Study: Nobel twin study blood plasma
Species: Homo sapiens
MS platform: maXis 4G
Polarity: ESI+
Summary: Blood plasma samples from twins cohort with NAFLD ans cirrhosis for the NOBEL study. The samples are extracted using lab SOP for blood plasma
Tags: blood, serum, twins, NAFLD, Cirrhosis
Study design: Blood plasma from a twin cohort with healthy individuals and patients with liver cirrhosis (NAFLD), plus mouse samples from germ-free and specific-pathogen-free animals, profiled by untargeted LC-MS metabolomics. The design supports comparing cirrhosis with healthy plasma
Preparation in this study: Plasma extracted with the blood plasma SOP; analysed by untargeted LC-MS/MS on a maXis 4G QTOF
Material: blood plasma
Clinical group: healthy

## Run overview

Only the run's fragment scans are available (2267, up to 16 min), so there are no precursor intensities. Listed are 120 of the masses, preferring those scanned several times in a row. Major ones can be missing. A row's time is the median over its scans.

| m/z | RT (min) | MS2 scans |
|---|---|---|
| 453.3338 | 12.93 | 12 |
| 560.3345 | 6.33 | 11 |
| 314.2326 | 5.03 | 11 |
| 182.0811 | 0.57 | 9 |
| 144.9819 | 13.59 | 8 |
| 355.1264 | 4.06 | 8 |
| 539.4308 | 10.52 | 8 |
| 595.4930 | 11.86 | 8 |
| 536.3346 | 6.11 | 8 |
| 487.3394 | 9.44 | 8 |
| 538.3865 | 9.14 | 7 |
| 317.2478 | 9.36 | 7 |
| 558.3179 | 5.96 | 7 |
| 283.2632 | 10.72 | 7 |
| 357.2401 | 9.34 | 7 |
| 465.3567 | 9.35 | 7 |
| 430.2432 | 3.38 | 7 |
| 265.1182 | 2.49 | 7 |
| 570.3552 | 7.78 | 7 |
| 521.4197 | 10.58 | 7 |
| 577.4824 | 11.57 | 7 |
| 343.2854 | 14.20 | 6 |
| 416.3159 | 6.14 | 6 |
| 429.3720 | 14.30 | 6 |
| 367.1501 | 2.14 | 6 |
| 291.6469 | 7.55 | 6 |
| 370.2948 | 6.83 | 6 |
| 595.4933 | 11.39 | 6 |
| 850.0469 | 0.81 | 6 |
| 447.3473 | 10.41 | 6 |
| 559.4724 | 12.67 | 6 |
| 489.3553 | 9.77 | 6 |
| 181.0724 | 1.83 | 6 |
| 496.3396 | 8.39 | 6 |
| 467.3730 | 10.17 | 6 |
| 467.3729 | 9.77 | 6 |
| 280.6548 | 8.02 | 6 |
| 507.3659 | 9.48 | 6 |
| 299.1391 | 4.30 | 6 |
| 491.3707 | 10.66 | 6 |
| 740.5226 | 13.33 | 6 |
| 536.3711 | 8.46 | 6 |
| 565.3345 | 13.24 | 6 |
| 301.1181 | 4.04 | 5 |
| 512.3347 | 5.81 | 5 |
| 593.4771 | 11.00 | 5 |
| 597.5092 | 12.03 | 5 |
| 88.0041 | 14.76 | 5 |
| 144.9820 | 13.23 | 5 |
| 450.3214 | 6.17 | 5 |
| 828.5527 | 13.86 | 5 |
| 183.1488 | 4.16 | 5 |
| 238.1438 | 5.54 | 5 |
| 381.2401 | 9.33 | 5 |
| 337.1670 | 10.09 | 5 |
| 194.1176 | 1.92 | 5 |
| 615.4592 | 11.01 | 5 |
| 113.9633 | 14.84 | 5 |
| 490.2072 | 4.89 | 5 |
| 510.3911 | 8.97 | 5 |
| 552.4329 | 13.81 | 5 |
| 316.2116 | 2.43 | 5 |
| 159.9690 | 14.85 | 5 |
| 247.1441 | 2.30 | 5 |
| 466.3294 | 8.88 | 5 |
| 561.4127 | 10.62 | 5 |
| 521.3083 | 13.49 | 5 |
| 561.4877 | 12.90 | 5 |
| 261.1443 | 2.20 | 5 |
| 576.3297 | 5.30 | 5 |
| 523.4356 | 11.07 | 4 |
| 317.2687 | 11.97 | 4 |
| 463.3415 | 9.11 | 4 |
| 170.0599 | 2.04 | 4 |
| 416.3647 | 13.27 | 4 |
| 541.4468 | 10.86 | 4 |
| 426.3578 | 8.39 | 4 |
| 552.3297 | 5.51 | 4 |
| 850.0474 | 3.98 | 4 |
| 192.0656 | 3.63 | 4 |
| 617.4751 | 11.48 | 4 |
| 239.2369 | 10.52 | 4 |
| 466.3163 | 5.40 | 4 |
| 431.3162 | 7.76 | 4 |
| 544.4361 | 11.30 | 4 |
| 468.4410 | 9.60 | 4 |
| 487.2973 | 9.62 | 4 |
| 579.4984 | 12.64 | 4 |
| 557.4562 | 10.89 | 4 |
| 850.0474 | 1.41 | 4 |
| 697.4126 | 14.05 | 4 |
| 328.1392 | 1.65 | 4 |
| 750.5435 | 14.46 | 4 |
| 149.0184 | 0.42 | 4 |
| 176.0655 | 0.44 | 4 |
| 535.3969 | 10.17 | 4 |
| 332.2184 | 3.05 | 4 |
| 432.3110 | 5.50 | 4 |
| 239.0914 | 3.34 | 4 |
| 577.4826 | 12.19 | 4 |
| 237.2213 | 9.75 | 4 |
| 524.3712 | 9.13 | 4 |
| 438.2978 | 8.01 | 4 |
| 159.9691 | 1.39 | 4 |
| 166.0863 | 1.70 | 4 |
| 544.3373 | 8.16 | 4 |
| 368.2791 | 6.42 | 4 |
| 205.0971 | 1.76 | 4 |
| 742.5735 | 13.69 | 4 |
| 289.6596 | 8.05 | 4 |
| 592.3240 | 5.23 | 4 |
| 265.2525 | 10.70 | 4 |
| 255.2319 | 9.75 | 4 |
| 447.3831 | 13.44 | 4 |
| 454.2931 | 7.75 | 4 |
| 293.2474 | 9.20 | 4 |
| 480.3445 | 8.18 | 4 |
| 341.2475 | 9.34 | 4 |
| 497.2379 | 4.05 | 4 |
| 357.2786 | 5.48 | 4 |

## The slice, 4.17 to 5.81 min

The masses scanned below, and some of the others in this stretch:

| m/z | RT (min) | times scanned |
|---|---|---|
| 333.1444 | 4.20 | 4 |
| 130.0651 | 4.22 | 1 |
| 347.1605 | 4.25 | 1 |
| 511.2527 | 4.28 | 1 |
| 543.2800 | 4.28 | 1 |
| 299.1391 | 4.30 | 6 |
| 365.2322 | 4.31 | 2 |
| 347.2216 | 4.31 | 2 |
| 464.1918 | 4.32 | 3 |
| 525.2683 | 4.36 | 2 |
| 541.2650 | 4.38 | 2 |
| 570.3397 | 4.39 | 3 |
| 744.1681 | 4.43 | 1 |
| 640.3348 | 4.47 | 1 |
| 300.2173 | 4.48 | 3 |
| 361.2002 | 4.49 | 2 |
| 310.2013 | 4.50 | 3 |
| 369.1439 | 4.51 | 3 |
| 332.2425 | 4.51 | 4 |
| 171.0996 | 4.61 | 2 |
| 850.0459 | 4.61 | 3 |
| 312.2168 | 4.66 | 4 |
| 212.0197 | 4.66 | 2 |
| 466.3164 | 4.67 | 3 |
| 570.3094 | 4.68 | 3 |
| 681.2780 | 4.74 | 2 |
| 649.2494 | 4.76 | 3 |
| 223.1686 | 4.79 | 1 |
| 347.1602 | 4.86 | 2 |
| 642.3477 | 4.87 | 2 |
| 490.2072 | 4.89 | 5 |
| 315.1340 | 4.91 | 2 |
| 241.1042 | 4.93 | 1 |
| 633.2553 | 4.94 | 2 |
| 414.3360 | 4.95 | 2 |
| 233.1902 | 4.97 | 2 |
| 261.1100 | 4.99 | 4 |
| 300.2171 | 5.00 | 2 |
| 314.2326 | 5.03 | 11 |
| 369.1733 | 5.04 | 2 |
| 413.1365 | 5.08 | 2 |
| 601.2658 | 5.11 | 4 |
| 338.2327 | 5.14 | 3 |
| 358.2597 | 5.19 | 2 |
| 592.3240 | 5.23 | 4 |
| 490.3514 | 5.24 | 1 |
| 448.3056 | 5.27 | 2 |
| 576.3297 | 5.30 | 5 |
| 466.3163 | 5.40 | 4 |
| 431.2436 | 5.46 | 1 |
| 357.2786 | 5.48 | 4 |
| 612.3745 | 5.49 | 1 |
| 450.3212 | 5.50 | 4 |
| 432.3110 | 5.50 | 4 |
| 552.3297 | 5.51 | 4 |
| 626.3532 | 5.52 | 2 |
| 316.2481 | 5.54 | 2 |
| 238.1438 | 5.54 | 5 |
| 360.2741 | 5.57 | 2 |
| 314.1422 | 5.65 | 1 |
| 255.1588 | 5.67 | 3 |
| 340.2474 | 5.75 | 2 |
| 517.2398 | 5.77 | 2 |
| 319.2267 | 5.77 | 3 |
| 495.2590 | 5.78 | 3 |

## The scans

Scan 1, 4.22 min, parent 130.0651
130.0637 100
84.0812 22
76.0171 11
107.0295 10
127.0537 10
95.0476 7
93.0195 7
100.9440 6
Ion formula probably C9H8N+. A better scan would help confirm this.

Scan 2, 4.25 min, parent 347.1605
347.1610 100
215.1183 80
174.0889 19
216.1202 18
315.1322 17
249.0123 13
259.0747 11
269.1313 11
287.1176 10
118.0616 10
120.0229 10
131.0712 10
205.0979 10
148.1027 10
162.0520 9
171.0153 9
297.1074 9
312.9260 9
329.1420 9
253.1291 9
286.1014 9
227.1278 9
Ion formula probably C18H23N2O5+. A better scan would help confirm this.

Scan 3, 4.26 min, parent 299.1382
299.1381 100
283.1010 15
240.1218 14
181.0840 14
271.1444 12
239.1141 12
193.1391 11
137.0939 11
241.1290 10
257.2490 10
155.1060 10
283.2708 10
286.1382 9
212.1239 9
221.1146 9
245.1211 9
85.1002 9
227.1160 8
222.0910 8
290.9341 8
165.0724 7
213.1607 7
The ion is C17H19N2O3+. A better scan would help confirm this.

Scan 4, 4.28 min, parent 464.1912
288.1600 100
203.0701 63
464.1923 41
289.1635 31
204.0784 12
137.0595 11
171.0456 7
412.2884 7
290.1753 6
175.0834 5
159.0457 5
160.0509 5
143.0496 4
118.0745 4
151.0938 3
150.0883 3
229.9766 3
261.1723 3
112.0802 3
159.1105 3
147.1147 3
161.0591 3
The ion is C23H30NO9+.

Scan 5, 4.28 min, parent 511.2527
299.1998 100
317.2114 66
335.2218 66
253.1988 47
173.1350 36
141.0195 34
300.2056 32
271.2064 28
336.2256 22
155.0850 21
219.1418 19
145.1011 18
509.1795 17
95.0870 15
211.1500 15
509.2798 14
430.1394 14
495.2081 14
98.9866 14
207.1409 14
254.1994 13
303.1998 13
The ion is C26H39O10+. A better scan would help confirm this.

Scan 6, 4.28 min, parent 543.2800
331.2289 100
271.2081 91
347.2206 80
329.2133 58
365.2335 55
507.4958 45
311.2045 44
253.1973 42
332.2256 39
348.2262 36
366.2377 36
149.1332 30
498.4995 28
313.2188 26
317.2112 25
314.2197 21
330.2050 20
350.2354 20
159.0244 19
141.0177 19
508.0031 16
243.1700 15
The ion is C27H43O11+. A better scan would help confirm this.

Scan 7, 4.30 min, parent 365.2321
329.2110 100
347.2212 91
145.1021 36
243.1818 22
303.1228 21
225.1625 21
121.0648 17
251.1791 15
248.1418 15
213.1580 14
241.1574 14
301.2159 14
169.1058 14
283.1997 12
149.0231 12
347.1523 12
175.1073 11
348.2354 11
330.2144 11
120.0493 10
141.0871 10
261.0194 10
Likely formula C21H32O5 ([M+H]+, ion C21H33O5+).
Possible structures for C21H32O5 [M+H]+ (probability): Tetrahydrocortisone, CC12CCC(O)CC1CCC1C2C(=O)CC2(C)C1CCC2(O)C(=O)CO 26%; Tetrahydroaldosterone, CC12CCC(O)CC1CCC1C2C2CC3(C(O)O2)C(C(=O)CO)CCC13 11%; CC12CCC(=O)CC1CCC1C2C(=O)CC2(C)C1CCC2(O)C(O)CO 4%; none of these 59%
Fragment ions: 121.0648 C8H9O+; 149.0231 C8H5O3+; 251.1791 C19H23+; 301.2159 C20H29O2+ (CH2O2 + H2O lost); 329.2110 C21H29O3+ (2 H2O lost); 347.2212 C21H31O4+ (H2O lost)

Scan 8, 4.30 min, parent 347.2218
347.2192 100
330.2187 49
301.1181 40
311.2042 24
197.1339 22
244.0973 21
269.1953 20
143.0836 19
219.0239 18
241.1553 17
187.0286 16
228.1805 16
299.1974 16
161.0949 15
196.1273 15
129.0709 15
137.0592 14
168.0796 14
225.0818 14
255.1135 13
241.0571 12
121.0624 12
Ion formula probably C21H31O4+. Some main peaks are unassigned, so the spectrum may be mixed.

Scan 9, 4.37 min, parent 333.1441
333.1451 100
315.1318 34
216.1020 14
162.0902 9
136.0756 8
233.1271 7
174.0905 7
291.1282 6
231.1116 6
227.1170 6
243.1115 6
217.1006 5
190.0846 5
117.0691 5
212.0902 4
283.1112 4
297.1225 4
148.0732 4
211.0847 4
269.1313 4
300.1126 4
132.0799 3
Ion formula probably C17H21N2O5+.
Fragment ions: 117.0691 C9H9+; 132.0799 C9H10N+; 136.0756 C8H10NO+; 162.0902 C10H12NO+; 174.0905 C11H12NO+; 216.1020 C13H14NO2+; 227.1170 C14H15N2O+; 231.1116 C13H15N2O2+; 233.1271 C13H17N2O2+; 243.1115 C14H15N2O2+ (C3H6O3 lost); 297.1225 C17H17N2O3+ (2 H2O lost); 333.1451 precursor

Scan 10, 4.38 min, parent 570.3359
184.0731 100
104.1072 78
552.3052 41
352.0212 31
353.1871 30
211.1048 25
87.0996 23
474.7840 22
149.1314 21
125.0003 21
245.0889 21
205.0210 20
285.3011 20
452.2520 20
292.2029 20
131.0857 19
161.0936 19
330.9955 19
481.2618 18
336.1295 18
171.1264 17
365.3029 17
Fragments with one fitting formula: 131.0857 C10H11+, 104.1072 C5H14NO+. Commonly read as 104.1072 (choline), though other structures fit. No confident formula. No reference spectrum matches.

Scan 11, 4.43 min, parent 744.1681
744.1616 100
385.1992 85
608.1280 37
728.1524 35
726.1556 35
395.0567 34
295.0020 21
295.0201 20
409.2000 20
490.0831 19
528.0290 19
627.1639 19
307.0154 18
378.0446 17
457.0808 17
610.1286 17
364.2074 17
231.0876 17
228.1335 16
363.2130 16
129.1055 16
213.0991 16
Losses from the precursor: H2O to 726.1556. No confident formula. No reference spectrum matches.

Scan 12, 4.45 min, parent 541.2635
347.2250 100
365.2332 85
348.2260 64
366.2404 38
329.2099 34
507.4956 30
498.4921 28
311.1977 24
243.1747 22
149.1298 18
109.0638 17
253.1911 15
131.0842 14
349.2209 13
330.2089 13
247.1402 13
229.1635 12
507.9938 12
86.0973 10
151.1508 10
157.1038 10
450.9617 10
Ion formula probably C27H41O11+.

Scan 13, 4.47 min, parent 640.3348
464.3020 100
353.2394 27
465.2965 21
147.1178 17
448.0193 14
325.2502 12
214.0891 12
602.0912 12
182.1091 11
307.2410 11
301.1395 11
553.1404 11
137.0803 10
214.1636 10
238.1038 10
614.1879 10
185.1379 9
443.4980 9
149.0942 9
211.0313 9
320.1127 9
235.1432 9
Losses from the precursor: C6H8O6 to 464.3020. Fragments with one fitting formula: 137.0803 C5H13O4+. No confident formula. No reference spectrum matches.

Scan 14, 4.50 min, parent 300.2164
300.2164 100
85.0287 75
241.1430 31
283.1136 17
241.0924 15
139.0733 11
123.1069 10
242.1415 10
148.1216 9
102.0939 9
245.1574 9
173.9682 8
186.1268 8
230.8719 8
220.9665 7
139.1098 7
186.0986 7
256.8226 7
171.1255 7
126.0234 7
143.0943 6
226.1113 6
Ion formula probably C16H30NO4+.
Fragment ions: 85.0287 C4H5O2+; 186.1268 C13H16N+; 241.1430 C13H21O4+ (C3H9N lost); 300.2164 precursor

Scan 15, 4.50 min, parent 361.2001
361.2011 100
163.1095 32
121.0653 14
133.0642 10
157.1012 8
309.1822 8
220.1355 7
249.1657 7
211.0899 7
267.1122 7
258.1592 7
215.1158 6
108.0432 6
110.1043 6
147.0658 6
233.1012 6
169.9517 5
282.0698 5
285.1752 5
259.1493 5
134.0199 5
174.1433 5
The ion is C21H29O5+. A better scan would help confirm this.

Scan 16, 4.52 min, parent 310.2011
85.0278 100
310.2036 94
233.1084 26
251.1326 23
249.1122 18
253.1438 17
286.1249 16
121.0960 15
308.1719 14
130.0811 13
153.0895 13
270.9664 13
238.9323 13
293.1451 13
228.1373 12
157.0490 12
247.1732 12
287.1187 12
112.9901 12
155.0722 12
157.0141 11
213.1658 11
Fragments with one fitting formula: 157.0490 C7H9O4+, 85.0278 C4H5O2+. Candidate ion formulas, none certain: C17H28NO4+, score 0.09. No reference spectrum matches.

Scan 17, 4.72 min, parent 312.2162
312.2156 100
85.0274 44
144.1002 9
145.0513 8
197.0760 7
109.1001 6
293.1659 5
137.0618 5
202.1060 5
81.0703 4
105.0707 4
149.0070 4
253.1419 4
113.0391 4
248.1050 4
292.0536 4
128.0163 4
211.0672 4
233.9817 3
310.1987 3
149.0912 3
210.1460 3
acylcarnitine; CAR 10:2; C17H29NO4; [M+H]+.
Fragment ions: 81.0703 C6H9+; 85.0274 C4H5O2+; 109.1001 C8H13+; 113.0391 C9H5+; 145.0513 C9H7NO+•; 202.1060 C9H16NO4+; 253.1419 C14H21O4+ (C3H9N lost); 312.2156 precursor

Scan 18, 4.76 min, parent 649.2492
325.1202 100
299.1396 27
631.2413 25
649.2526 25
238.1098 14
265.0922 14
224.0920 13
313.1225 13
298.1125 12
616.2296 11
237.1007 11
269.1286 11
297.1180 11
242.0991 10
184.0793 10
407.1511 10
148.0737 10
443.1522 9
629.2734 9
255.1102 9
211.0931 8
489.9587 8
Formula C30H36F3N6O5P ([M+H]+), rings plus double bonds: 15. No structure assigned.

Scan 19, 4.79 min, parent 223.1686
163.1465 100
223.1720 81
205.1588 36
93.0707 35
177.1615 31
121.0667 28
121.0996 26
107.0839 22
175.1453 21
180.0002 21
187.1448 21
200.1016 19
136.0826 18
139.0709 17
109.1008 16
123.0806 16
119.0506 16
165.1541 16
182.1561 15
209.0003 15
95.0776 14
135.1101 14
Losses from the precursor: H2O to 205.1588, C2H4O2 to 163.1465. Fragments with one fitting formula: 109.1008 C8H13+. No confident formula. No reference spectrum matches.

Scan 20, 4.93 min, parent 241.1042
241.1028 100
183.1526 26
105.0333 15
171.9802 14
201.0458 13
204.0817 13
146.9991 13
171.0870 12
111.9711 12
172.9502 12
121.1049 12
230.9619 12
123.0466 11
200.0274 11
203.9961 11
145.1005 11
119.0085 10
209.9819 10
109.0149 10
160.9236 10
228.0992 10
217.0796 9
Fragments with one fitting formula: 171.0870 C6H11N4O2+. No confident formula. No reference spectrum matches.

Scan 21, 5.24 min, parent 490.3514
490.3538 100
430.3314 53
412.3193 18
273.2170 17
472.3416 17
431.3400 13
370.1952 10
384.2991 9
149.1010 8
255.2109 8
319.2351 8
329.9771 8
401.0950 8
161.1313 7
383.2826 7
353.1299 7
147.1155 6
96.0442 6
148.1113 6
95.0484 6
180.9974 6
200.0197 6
Fragments with one fitting formula: 148.1113 C10H14N+, 96.0442 C5H6NO+. No confident formula. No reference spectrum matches.

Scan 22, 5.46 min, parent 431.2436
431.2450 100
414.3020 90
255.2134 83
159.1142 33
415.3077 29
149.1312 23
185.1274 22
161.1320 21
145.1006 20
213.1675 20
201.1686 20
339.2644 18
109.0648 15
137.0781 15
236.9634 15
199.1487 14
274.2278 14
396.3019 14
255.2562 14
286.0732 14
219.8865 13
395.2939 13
Fragments with one fitting formula: 161.1320 C12H17+, 145.1006 C11H13+, 109.0648 C7H9O+. No confident formula. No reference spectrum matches.

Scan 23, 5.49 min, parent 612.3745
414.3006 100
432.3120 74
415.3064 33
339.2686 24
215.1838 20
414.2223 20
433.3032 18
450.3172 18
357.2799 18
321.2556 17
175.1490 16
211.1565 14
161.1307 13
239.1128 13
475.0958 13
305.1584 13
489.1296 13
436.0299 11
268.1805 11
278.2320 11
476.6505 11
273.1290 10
Ion formula probably C32H54NO10+.

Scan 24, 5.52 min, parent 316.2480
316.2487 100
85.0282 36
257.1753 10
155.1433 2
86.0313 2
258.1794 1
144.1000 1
The ion is C17H34NO4+. Class: Fatty Acyls.
Fragment ions: 85.0282 C4H5O2+; 155.1433 C10H19O+; 316.2487 precursor

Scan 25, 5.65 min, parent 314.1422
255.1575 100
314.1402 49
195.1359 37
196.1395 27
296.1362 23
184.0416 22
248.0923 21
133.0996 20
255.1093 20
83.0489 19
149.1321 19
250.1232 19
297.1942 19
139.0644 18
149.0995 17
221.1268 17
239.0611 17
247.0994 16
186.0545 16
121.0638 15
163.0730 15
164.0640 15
Fragments with one fitting formula: 149.1321 C11H17+, 83.0489 C5H7O+. No confident formula. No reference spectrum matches.

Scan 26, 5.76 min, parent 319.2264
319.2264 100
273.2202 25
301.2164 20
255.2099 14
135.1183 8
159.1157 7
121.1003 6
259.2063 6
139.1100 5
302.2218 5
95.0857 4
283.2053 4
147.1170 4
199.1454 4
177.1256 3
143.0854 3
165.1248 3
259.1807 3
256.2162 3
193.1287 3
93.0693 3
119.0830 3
The ion is C20H31O3+.
Possible structures for C20H30O3 [M+H]+ (probability): Isosteviol, CC12CCC3C(CCC4C(C)(C(=O)O)CCCC34C)(CC1=O)C2 10%; Steviol, C=C1CC23CCC4C(C)(C(=O)O)CCCC4(C)C2CCC1(O)C3 5%; none of these 85%
Fragment ions: 93.0693 C7H9+; 95.0857 C7H11+; 121.1003 C9H13+; 143.0854 C11H11+; 147.1170 C11H15+; 159.1157 C12H15+; 255.2099 C19H27+ (CH2O2 + H2O lost); 273.2202 C19H29O+ (CH2O2 lost); 283.2053 C20H27O+ (2 H2O lost); 301.2164 C20H29O2+ (H2O lost); 319.2264 precursor

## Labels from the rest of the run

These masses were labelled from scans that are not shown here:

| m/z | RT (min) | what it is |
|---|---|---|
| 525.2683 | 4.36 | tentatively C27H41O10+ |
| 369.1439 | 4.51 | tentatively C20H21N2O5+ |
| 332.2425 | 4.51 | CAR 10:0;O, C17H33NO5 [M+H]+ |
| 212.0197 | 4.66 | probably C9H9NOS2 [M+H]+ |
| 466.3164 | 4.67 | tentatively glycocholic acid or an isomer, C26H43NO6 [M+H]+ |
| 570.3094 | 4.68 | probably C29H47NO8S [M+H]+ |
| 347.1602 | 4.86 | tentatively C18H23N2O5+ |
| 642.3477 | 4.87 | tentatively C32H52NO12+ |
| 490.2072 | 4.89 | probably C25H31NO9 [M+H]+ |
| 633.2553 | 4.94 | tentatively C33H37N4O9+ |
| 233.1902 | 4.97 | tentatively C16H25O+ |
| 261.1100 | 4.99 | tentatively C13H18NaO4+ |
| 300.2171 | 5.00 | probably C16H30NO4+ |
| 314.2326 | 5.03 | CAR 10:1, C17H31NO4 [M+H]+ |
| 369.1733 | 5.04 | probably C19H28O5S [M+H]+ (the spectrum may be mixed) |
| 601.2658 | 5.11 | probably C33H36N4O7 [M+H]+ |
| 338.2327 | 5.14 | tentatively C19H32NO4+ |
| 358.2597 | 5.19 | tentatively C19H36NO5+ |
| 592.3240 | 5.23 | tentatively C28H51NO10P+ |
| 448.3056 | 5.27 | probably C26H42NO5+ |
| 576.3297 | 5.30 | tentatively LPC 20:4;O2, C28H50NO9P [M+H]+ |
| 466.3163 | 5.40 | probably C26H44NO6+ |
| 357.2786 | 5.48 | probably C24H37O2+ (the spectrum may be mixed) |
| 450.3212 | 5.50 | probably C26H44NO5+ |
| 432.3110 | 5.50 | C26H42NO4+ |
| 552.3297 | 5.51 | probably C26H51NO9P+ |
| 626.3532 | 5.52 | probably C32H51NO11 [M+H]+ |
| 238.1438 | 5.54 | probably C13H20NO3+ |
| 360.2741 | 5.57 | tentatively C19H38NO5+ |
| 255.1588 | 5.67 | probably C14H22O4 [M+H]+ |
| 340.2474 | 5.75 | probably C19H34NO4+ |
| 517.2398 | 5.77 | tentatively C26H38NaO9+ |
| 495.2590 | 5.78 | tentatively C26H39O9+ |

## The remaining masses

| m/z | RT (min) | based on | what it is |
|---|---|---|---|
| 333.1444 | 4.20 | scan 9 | tentatively C17H21N2O5+ |
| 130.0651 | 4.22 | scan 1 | tentatively C9H8N+ |
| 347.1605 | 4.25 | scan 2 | tentatively C18H23N2O5+ |
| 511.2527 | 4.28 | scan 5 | probably C26H39O10+ |
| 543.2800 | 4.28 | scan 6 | probably C27H43O11+ |
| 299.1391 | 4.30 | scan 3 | probably C17H19N2O3+ |
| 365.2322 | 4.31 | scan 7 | probably C21H32O5 [M+H]+ |
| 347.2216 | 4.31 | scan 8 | tentatively C21H31O4+ (the spectrum may be mixed) |
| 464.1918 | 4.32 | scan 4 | probably C23H30NO9+ |
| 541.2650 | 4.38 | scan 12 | tentatively C27H41O11+ |
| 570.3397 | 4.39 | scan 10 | unassigned |
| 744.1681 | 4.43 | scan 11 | unassigned |
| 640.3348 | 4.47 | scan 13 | unassigned |
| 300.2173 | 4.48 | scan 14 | tentatively C16H30NO4+ |
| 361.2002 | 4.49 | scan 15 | probably C21H29O5+ |
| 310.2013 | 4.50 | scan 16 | unassigned |
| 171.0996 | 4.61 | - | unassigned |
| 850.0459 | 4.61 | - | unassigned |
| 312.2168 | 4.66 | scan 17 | CAR 10:2, C17H29NO4 [M+H]+ |
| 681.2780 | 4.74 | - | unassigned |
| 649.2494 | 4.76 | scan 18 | probably C30H36F3N6O5P [M+H]+ |
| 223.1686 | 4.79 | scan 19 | unassigned |
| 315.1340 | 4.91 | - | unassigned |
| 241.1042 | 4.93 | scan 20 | unassigned |
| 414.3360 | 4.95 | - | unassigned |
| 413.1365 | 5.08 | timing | probably [M+2Na-H]+ of the molecule that gives 369.1733 (C19H28O5S) |
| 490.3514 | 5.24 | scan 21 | unassigned |
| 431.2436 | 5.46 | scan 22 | unassigned |
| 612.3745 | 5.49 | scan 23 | tentatively C32H54NO10+ |
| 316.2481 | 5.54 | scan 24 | C17H34NO4+ |
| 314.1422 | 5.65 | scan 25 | unassigned |
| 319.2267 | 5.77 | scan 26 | C20H31O3+ |

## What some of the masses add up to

- At 5.04 min, 2 masses probably come from one molecule, C19H28O5S: 369.1733 [M+H]+ and 413.1365 [M+2Na-H]+.